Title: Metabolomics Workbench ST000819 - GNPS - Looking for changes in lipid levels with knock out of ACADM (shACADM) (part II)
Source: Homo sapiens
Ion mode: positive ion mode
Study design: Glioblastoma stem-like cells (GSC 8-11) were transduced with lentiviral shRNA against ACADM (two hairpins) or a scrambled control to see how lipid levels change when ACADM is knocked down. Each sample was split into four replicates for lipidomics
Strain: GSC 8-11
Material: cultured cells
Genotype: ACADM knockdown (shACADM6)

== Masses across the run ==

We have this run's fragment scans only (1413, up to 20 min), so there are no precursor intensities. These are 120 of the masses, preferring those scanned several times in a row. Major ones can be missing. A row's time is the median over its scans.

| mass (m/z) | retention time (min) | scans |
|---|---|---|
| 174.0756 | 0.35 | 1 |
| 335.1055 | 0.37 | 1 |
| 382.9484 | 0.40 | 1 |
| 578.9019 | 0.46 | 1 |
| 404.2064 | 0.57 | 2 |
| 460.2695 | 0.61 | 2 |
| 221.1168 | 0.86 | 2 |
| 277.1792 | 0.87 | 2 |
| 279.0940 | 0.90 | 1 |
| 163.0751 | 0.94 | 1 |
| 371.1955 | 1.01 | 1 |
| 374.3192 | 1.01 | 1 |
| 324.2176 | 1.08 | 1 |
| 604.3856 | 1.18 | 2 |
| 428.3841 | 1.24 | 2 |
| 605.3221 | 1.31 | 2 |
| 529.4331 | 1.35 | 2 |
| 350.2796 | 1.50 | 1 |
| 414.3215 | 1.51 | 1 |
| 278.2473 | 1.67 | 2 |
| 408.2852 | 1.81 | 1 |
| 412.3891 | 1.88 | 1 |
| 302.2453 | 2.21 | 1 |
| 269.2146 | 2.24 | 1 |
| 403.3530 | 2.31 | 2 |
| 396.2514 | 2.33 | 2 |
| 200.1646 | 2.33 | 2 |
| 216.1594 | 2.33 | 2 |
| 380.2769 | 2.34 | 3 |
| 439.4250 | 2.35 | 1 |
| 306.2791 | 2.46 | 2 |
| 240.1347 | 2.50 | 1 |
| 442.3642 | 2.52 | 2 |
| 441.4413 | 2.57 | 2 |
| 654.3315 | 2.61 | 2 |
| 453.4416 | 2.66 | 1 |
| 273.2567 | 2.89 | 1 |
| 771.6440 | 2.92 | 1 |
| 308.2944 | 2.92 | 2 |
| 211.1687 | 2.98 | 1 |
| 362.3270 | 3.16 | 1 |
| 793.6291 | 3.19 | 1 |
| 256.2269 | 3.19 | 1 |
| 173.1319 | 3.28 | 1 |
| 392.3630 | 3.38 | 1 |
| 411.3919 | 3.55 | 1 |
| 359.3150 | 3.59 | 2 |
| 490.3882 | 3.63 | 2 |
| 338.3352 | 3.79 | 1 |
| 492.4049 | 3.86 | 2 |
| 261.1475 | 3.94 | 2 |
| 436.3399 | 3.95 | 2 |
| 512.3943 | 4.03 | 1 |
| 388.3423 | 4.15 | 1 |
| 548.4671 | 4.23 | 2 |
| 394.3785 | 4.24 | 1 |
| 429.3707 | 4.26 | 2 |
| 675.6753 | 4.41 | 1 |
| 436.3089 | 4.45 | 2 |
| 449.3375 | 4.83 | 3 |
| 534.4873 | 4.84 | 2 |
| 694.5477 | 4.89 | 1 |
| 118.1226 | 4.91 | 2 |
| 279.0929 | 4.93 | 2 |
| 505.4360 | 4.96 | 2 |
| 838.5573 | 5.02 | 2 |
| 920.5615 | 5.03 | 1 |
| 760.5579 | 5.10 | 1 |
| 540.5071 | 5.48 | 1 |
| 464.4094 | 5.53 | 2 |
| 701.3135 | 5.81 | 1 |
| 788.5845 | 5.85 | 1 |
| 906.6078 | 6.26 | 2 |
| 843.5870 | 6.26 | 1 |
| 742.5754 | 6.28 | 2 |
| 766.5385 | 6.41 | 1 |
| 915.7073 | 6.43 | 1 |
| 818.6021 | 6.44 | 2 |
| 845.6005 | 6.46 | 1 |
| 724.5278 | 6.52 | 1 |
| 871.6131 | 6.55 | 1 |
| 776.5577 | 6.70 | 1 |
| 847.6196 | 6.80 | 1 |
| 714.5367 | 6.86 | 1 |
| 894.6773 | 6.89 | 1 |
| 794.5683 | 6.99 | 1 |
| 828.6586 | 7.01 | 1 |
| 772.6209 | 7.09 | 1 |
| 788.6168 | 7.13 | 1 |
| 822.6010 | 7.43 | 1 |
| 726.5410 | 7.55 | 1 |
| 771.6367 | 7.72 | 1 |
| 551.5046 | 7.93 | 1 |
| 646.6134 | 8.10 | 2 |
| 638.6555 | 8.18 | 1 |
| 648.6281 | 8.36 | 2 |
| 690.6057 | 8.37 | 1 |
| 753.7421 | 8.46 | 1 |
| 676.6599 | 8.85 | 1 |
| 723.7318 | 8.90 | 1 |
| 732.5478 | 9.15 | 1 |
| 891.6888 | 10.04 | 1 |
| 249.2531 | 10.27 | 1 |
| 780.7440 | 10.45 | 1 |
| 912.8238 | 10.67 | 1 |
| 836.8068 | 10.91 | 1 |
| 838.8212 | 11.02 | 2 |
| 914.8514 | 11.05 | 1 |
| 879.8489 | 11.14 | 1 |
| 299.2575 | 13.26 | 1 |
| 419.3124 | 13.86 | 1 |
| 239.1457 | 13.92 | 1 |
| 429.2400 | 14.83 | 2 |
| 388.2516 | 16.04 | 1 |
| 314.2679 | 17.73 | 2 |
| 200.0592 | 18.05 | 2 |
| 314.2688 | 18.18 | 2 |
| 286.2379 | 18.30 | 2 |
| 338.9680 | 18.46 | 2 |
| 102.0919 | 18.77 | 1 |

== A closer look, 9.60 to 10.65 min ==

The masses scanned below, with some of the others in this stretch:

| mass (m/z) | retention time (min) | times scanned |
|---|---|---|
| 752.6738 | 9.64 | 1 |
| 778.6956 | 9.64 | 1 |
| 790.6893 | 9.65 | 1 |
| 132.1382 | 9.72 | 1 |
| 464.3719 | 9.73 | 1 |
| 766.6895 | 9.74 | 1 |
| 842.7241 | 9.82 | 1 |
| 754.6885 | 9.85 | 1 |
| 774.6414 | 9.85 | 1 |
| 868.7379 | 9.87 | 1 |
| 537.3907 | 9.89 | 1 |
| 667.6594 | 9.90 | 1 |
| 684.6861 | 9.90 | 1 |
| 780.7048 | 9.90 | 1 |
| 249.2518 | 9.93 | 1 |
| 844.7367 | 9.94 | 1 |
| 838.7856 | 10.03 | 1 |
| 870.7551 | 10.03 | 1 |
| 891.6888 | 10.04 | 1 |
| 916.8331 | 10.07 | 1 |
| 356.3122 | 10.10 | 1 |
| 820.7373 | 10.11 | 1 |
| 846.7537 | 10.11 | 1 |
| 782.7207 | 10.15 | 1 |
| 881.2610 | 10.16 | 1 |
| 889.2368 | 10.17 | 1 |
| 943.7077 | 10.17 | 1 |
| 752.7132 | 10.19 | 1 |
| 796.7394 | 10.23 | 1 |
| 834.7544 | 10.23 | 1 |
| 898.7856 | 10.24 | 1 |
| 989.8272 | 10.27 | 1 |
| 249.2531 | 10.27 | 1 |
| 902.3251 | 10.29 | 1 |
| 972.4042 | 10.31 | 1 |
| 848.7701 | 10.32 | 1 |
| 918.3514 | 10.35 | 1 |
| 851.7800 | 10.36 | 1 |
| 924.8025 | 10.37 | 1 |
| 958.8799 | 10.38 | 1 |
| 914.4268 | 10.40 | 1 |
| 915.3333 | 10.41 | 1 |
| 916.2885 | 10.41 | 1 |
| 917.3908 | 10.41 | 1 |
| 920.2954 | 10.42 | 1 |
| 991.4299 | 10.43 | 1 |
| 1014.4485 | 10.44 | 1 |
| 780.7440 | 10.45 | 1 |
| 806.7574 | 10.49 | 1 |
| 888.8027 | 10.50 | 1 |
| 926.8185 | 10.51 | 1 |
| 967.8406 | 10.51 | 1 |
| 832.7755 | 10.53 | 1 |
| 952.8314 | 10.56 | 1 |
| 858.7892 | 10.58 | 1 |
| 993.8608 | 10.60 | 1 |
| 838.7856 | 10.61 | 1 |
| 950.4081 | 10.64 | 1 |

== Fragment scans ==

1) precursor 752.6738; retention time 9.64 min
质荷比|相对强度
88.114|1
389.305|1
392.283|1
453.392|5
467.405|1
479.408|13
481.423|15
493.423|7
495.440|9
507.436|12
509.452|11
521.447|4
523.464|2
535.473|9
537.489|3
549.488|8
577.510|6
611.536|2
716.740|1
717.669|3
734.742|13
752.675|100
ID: Level 3: TG 43:1 | C46H86O6 | [M+NH4]+.
Peak assignments:
- 389.305 C25H41O3+
- 453.392 C28H53O4+
- 479.408 C30H55O4+
- 481.423 C30H57O4+
- 493.423 C31H57O4+
- 495.440 C31H59O4+
- 535.473 C34H63O4+
- 537.489 C34H65O4+
- 549.488 C35H65O4+
- 752.675 precursor

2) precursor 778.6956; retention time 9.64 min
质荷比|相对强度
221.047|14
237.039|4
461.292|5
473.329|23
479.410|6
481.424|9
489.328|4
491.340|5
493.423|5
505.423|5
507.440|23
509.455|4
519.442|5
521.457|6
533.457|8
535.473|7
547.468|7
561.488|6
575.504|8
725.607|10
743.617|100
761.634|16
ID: Level 3: TG 45:2 | C48H88O6 | [M+NH4]+.
Peak assignments:
- 479.410 C30H55O4+
- 481.424 C30H57O4+
- 493.423 C31H57O4+
- 505.423 C32H57O4+
- 507.440 C32H59O4+
- 519.442 C33H59O4+
- 521.457 C33H61O4+
- 533.457 C34H61O4+
- 535.473 C34H63O4+
- 561.488 C36H65O4+
- 575.504 C37H67O4+

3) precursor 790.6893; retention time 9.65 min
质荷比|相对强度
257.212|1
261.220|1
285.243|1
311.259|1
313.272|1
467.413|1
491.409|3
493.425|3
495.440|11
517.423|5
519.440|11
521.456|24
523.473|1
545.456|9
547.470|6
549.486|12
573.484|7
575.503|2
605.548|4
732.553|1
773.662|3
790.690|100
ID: Lipid: TG 46:3 (C49H88O6, [M+NH4]+).
Peak assignments:
- 491.409 C31H55O4+
- 493.425 C31H57O4+
- 495.440 C31H59O4+
- 517.423 C33H57O4+
- 519.440 C33H59O4+
- 521.456 C33H61O4+
- 545.456 C35H61O4+
- 547.470 C35H63O4+
- 549.486 C35H65O4+
- 575.503 C37H67O4+
- 605.548 C39H73O4+
- 773.662 C49H89O6+ (loss of NH3)
- 790.690 precursor

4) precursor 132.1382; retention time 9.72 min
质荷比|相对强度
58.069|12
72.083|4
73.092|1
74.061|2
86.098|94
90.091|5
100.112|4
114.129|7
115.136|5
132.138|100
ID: Tentative composition C7H18NO+. The call may need more than this one scan.

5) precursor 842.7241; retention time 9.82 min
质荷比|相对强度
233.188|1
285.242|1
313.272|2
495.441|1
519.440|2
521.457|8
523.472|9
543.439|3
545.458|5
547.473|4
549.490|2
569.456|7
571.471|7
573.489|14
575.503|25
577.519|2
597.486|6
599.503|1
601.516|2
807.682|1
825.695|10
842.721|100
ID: triacylglycerol; TG 50:5; C53H92O6; [M+NH4]+.
Peak assignments:
- 495.441 C31H59O4+
- 519.440 C33H59O4+
- 521.457 C33H61O4+
- 523.472 C33H63O4+
- 543.439 C35H59O4+
- 545.458 C35H61O4+
- 547.473 C35H63O4+
- 569.456 C37H61O4+
- 571.471 C37H63O4+
- 573.489 C37H65O4+
- 575.503 C37H67O4+
- 577.519 C37H69O4+
- 597.486 C39H65O4+
- 599.503 C39H67O4+
- 601.516 C39H69O4+
- 807.682 C53H91O5+ (loss of H2O + NH3)
- 825.695 C53H93O6+ (loss of NH3)
- 842.721 precursor

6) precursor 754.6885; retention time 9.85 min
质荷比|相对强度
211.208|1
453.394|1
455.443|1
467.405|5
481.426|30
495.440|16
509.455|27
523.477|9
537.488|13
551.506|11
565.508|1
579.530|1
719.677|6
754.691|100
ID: triacylglycerol; TG 43:0; C46H88O6; [M+NH4]+. Only the total of carbons and double bonds is known.
Peak assignments:
- 453.394 C28H53O4+
- 481.426 C30H57O4+
- 495.440 C31H59O4+
- 509.455 C32H61O4+
- 537.488 C34H65O4+
- 551.506 C35H67O4+
- 754.691 precursor

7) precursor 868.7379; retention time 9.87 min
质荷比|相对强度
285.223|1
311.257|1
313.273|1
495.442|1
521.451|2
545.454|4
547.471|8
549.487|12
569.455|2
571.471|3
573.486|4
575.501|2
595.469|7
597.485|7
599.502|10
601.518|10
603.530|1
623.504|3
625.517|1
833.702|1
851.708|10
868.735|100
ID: triacylglycerol; TG 52:6; C55H94O6; [M+NH4]+. Only the total of carbons and double bonds is known.
Peak assignments:
- 285.223 C20H29O+
- 311.257 C19H35O3+
- 313.273 C19H37O3+
- 495.442 C31H59O4+
- 545.454 C35H61O4+
- 547.471 C35H63O4+
- 549.487 C35H65O4+
- 569.455 C37H61O4+
- 571.471 C37H63O4+
- 573.486 C37H65O4+
- 575.501 C37H67O4+
- 595.469 C39H63O4+
- 597.485 C39H65O4+
- 599.502 C39H67O4+
- 601.518 C39H69O4+
- 623.504 C41H67O4+
- 625.517 C41H69O4+
- 833.702 C55H93O5+ (loss of H2O + NH3)
- 851.708 C55H95O6+ (loss of NH3)
- 868.735 precursor

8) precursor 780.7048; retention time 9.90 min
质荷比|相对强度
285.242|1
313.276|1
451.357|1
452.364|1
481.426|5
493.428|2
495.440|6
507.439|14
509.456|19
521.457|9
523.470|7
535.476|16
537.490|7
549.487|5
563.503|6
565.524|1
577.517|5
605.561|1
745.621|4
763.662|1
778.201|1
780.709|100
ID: [M+NH4]+ of TG 45:1, C48H90O6 (rule-based lipid annotation). Only the total of carbons and double bonds is known.
Peak assignments:
- 481.426 C30H57O4+
- 493.428 C31H57O4+
- 495.440 C31H59O4+
- 507.439 C32H59O4+
- 509.456 C32H61O4+
- 521.457 C33H61O4+
- 523.470 C33H63O4+
- 537.490 C34H65O4+
- 549.487 C35H65O4+
- 563.503 C36H67O4+
- 577.517 C37H69O4+
- 780.709 precursor

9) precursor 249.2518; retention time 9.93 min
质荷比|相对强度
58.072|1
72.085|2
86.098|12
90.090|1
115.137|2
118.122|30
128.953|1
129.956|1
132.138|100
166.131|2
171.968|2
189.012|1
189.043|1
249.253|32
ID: Fragments with one fitting formula: 132.138 C7H18NO+, 118.122 C6H16NO+. No confident formula. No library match.

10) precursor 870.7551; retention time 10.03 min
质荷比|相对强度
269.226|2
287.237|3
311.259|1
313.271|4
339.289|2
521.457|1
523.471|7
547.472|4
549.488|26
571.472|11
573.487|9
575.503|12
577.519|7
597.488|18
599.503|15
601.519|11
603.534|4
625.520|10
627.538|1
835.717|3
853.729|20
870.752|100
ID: Lipid: TG 52:5 (C55H96O6, [M+NH4]+). Only the total of carbons and double bonds is known.
Peak assignments:
- 269.226 C20H29+
- 287.237 C20H31O+
- 311.259 C19H35O3+
- 339.289 C21H39O3+
- 521.457 C33H61O4+
- 523.471 C33H63O4+
- 547.472 C35H63O4+
- 549.488 C35H65O4+
- 571.472 C37H63O4+
- 573.487 C37H65O4+
- 575.503 C37H67O4+
- 577.519 C37H69O4+
- 597.488 C39H65O4+
- 599.503 C39H67O4+
- 601.519 C39H69O4+
- 603.534 C39H71O4+
- 625.520 C41H69O4+
- 835.717 C55H95O5+ (loss of H2O + NH3)
- 853.729 C55H97O6+ (loss of NH3)
- 870.752 precursor

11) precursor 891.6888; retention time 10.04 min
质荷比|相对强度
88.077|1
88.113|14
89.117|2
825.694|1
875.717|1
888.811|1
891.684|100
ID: Appears at about the same time as scan 10, and together they fit one molecule, C55H96O6, as [M+NH4]+ there and [M+K]+ here. So this ion is probably C55H96KO6+.

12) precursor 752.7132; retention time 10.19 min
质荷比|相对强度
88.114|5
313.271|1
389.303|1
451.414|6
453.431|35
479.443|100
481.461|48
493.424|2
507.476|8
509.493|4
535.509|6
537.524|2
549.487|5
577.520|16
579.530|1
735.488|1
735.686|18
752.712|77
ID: Tentative composition C47H94NO5+.
Peak assignments:
- 451.414 C29H55O3+
- 453.431 C29H57O3+
- 479.443 C31H59O3+
- 481.461 C31H61O3+
- 507.476 C33H63O3+
- 535.509 C35H67O3+
- 735.686 C47H91O5+ (loss of NH3)
- 752.712 precursor

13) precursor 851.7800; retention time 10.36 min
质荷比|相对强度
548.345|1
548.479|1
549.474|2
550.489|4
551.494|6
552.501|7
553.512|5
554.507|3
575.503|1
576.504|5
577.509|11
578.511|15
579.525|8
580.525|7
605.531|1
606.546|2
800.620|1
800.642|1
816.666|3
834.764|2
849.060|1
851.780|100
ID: Tentative composition C52H103N2O6+. This ion alone may not settle the call.
Peak assignments:
- 549.474 C34H63NO4+•
- 552.501 C34H66NO4+
- 575.503 C32H67N2O6+
- 577.509 C36H67NO4+•
- 606.546 C38H72NO4+
- 851.780 precursor

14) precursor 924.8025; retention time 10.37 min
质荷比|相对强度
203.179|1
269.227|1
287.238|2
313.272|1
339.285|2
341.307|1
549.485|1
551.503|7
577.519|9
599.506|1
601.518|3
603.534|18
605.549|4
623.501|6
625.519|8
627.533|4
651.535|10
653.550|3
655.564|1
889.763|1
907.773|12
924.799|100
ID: [M+NH4]+ of TG 56:6, C59H102O6 (rule-based lipid annotation).
Peak assignments:
- 203.179 C15H23+
- 269.227 C20H29+
- 287.238 C20H31O+
- 313.272 C19H37O3+
- 341.307 C21H41O3+
- 549.485 C35H65O4+
- 551.503 C35H67O4+
- 577.519 C37H69O4+
- 599.506 C39H67O4+
- 601.518 C39H69O4+
- 603.534 C39H71O4+
- 605.549 C39H73O4+
- 623.501 C41H67O4+
- 625.519 C41H69O4+
- 627.533 C41H71O4+
- 651.535 C43H71O4+
- 653.550 C43H73O4+
- 655.564 C43H75O4+
- 889.763 C59H101O5+ (loss of H2O + NH3)
- 907.773 C59H103O6+ (loss of NH3)
- 924.799 precursor

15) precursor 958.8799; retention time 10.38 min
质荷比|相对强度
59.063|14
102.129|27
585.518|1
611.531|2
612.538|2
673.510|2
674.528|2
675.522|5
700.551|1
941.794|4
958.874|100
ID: Tentative composition C61H116NO6+.

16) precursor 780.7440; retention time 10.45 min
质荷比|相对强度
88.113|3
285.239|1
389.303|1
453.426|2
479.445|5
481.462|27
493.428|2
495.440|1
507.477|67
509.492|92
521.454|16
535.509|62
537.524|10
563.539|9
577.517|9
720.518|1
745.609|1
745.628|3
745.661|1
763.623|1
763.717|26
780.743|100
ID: C49H98NO5+; most likely C49H94O5 as [M+NH4]+. No structure assigned. Class: Glycerolipids.
Peak assignments:
- 479.445 C31H59O3+
- 481.462 C31H61O3+
- 507.477 C33H63O3+
- 509.492 C33H65O3+
- 535.509 C35H67O3+
- 537.524 C35H69O3+
- 563.539 C37H71O3+
- 763.717 C49H95O5+ (loss of NH3)
- 780.743 precursor

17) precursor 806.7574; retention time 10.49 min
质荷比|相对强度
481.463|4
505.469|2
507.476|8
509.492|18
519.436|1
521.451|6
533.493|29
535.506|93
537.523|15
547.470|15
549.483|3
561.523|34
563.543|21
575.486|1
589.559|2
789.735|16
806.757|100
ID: Tentative composition C51H100NO5+.
Peak assignments:
- 481.463 C31H61O3+
- 507.476 C33H63O3+
- 509.492 C33H65O3+
- 533.493 C35H65O3+
- 535.506 C35H67O3+
- 537.523 C35H69O3+
- 561.523 C37H69O3+
- 563.543 C37H71O3+
- 789.735 C51H97O5+ (loss of NH3)
- 806.757 precursor

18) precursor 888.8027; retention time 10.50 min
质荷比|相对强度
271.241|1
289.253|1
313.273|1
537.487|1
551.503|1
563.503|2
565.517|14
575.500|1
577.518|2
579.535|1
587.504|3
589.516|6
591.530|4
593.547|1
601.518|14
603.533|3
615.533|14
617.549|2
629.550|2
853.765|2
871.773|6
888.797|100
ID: triacylglycerol; TG 53:3; C56H102O6; [M+NH4]+.
Peak assignments:
- 271.241 C20H31+
- 289.253 C20H33O+
- 313.273 C19H37O3+
- 537.487 C34H65O4+
- 551.503 C35H67O4+
- 563.503 C36H67O4+
- 565.517 C36H69O4+
- 577.518 C37H69O4+
- 579.535 C37H71O4+
- 587.504 C38H67O4+
- 589.516 C38H69O4+
- 593.547 C38H73O4+
- 601.518 C39H69O4+
- 603.533 C39H71O4+
- 615.533 C40H71O4+
- 617.549 C40H73O4+
- 629.550 C41H73O4+
- 853.765 C56H101O5+ (loss of H2O + NH3)
- 871.773 C56H103O6+ (loss of NH3)
- 888.797 precursor

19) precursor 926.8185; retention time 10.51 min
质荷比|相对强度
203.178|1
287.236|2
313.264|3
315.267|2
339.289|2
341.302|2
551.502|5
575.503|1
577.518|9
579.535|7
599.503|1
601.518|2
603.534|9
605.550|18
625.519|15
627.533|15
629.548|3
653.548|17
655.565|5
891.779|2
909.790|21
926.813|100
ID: triacylglycerol; TG 56:5; C59H104O6; [M+NH4]+.
Peak assignments:
- 287.236 C20H31O+
- 315.267 C22H35O+
- 339.289 C21H39O3+
- 551.502 C35H67O4+
- 575.503 C37H67O4+
- 577.518 C37H69O4+
- 579.535 C37H71O4+
- 599.503 C39H67O4+
- 601.518 C39H69O4+
- 603.534 C39H71O4+
- 605.550 C39H73O4+
- 625.519 C41H69O4+
- 627.533 C41H71O4+
- 629.548 C41H73O4+
- 653.548 C43H73O4+
- 655.565 C43H75O4+
- 891.779 C59H103O5+ (loss of H2O + NH3)
- 909.790 C59H105O6+ (loss of NH3)
- 926.813 precursor

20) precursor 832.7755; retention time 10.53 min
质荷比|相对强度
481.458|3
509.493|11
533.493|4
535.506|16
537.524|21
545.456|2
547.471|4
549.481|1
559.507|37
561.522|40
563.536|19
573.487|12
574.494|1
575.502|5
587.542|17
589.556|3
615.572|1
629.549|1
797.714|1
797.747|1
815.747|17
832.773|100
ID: Tentative composition C53H102NO5+.
Peak assignments:
- 509.493 C33H65O3+
- 533.493 C35H65O3+
- 535.506 C35H67O3+
- 537.524 C35H69O3+
- 547.471 C35H63O4+
- 559.507 C37H67O3+
- 561.522 C37H69O3+
- 575.502 C37H67O4+
- 587.542 C39H71O3+
- 589.556 C39H73O3+
- 815.747 C53H99O5+ (loss of NH3)
- 832.773 precursor

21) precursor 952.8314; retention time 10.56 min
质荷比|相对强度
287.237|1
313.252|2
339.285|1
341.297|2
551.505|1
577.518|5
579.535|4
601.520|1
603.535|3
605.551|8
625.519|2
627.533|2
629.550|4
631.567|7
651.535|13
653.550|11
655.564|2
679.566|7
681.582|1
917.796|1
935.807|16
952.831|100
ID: Lipid: TG 58:6 (C61H106O6, [M+NH4]+).
Peak assignments:
- 287.237 C20H31O+
- 313.252 C22H33O+
- 551.505 C35H67O4+
- 577.518 C37H69O4+
- 579.535 C37H71O4+
- 601.520 C39H69O4+
- 603.535 C39H71O4+
- 605.551 C39H73O4+
- 625.519 C41H69O4+
- 627.533 C41H71O4+
- 629.550 C41H73O4+
- 631.567 C41H75O4+
- 651.535 C43H71O4+
- 653.550 C43H73O4+
- 655.564 C43H75O4+
- 679.566 C45H75O4+
- 681.582 C45H77O4+
- 917.796 C61H105O5+ (loss of H2O + NH3)
- 935.807 C61H107O6+ (loss of NH3)
- 952.831 precursor

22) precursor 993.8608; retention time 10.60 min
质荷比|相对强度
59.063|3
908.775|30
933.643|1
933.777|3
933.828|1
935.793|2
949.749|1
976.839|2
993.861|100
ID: Ion formula C63H113N2O6+; adduct and structure open. This ion alone may not settle the call.
Peak assignments:
- 908.775 C58H102NO6+ (loss of C5H11N)
- 976.839 C63H110NO6+ (loss of NH3)
- 993.861 precursor

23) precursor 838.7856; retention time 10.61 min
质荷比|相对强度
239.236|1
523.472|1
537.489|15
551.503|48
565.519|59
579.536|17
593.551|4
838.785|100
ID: triacylglycerol; TG 49:0; C52H100O6; [M+NH4]+.
Peak assignments:
- 537.489 C34H65O4+
- 551.503 C35H67O4+
- 565.519 C36H69O4+
- 579.536 C37H71O4+
- 593.551 C38H73O4+
- 838.785 precursor

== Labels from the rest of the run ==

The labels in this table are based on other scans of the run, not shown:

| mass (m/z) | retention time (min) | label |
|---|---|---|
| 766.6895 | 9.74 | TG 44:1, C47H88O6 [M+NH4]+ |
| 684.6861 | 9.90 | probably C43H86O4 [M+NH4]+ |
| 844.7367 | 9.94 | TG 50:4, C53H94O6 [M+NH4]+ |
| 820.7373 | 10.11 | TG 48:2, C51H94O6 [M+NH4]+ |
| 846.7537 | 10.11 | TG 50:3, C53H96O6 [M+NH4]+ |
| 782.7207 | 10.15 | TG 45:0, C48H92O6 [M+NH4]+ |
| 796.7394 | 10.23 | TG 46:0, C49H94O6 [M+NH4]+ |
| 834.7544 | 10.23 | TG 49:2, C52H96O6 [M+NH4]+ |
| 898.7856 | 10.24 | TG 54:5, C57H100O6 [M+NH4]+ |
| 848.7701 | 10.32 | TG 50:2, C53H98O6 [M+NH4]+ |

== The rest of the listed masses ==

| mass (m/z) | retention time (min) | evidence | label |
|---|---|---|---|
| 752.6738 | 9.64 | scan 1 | TG 43:1, C46H86O6 [M+NH4]+ |
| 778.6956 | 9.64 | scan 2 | TG 45:2, C48H88O6 [M+NH4]+ |
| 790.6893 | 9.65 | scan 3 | TG 46:3, C49H88O6 [M+NH4]+ |
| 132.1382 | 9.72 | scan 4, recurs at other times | tentatively C7H18NO+ (perhaps background, or a peak's tail) |
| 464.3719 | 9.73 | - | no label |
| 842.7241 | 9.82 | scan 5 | TG 50:5, C53H92O6 [M+NH4]+ |
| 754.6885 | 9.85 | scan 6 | TG 43:0, C46H88O6 [M+NH4]+ |
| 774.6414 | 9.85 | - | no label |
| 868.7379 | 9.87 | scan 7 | TG 52:6, C55H94O6 [M+NH4]+ |
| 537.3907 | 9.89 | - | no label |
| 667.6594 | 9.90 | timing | probably [M+H]+ of the molecule that gives 684.6861 (C43H86O4) |
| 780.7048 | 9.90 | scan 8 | TG 45:1, C48H90O6 [M+NH4]+ |
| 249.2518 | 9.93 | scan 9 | no label |
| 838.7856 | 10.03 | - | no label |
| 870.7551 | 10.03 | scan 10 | TG 52:5, C55H96O6 [M+NH4]+ |
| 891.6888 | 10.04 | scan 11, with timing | probably [M+K]+ of the molecule that gives 870.7551 (TG 52:5) |
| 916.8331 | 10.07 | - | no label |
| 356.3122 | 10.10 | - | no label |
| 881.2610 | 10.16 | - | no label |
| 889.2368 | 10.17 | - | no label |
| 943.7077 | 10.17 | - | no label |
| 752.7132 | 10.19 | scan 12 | tentatively C47H94NO5+ |
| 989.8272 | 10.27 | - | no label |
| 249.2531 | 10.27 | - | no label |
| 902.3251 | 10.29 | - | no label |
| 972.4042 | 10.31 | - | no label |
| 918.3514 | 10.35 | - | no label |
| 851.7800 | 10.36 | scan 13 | tentatively C52H103N2O6+ |
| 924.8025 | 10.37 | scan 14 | TG 56:6, C59H102O6 [M+NH4]+ |
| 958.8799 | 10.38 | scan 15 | tentatively C61H116NO6+ |
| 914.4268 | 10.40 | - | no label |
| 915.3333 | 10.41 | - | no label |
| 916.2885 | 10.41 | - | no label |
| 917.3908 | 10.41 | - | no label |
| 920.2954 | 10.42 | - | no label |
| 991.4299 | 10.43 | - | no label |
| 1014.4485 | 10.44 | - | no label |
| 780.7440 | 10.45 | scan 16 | probably C49H94O5 [M+NH4]+ |
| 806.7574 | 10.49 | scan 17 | tentatively C51H100NO5+ |
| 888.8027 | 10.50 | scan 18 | TG 53:3, C56H102O6 [M+NH4]+ |
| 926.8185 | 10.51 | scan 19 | TG 56:5, C59H104O6 [M+NH4]+ |
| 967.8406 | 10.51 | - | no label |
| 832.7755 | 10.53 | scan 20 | tentatively C53H102NO5+ |
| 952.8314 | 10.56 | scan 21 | TG 58:6, C61H106O6 [M+NH4]+ |
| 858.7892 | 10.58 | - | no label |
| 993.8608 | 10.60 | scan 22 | probably C63H113N2O6+ |
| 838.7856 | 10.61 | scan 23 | TG 49:0, C52H100O6 [M+NH4]+ |
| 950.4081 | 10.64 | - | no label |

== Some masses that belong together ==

- At 9.90 min, 2 masses probably come from one molecule, C43H86O4: 684.6861 [M+NH4]+ and 667.6594 [M+H]+.
- At 10.03 min, 2 masses probably come from one molecule, TG 52:5 (C55H96O6): 870.7551 [M+NH4]+ and 891.6888 [M+K]+.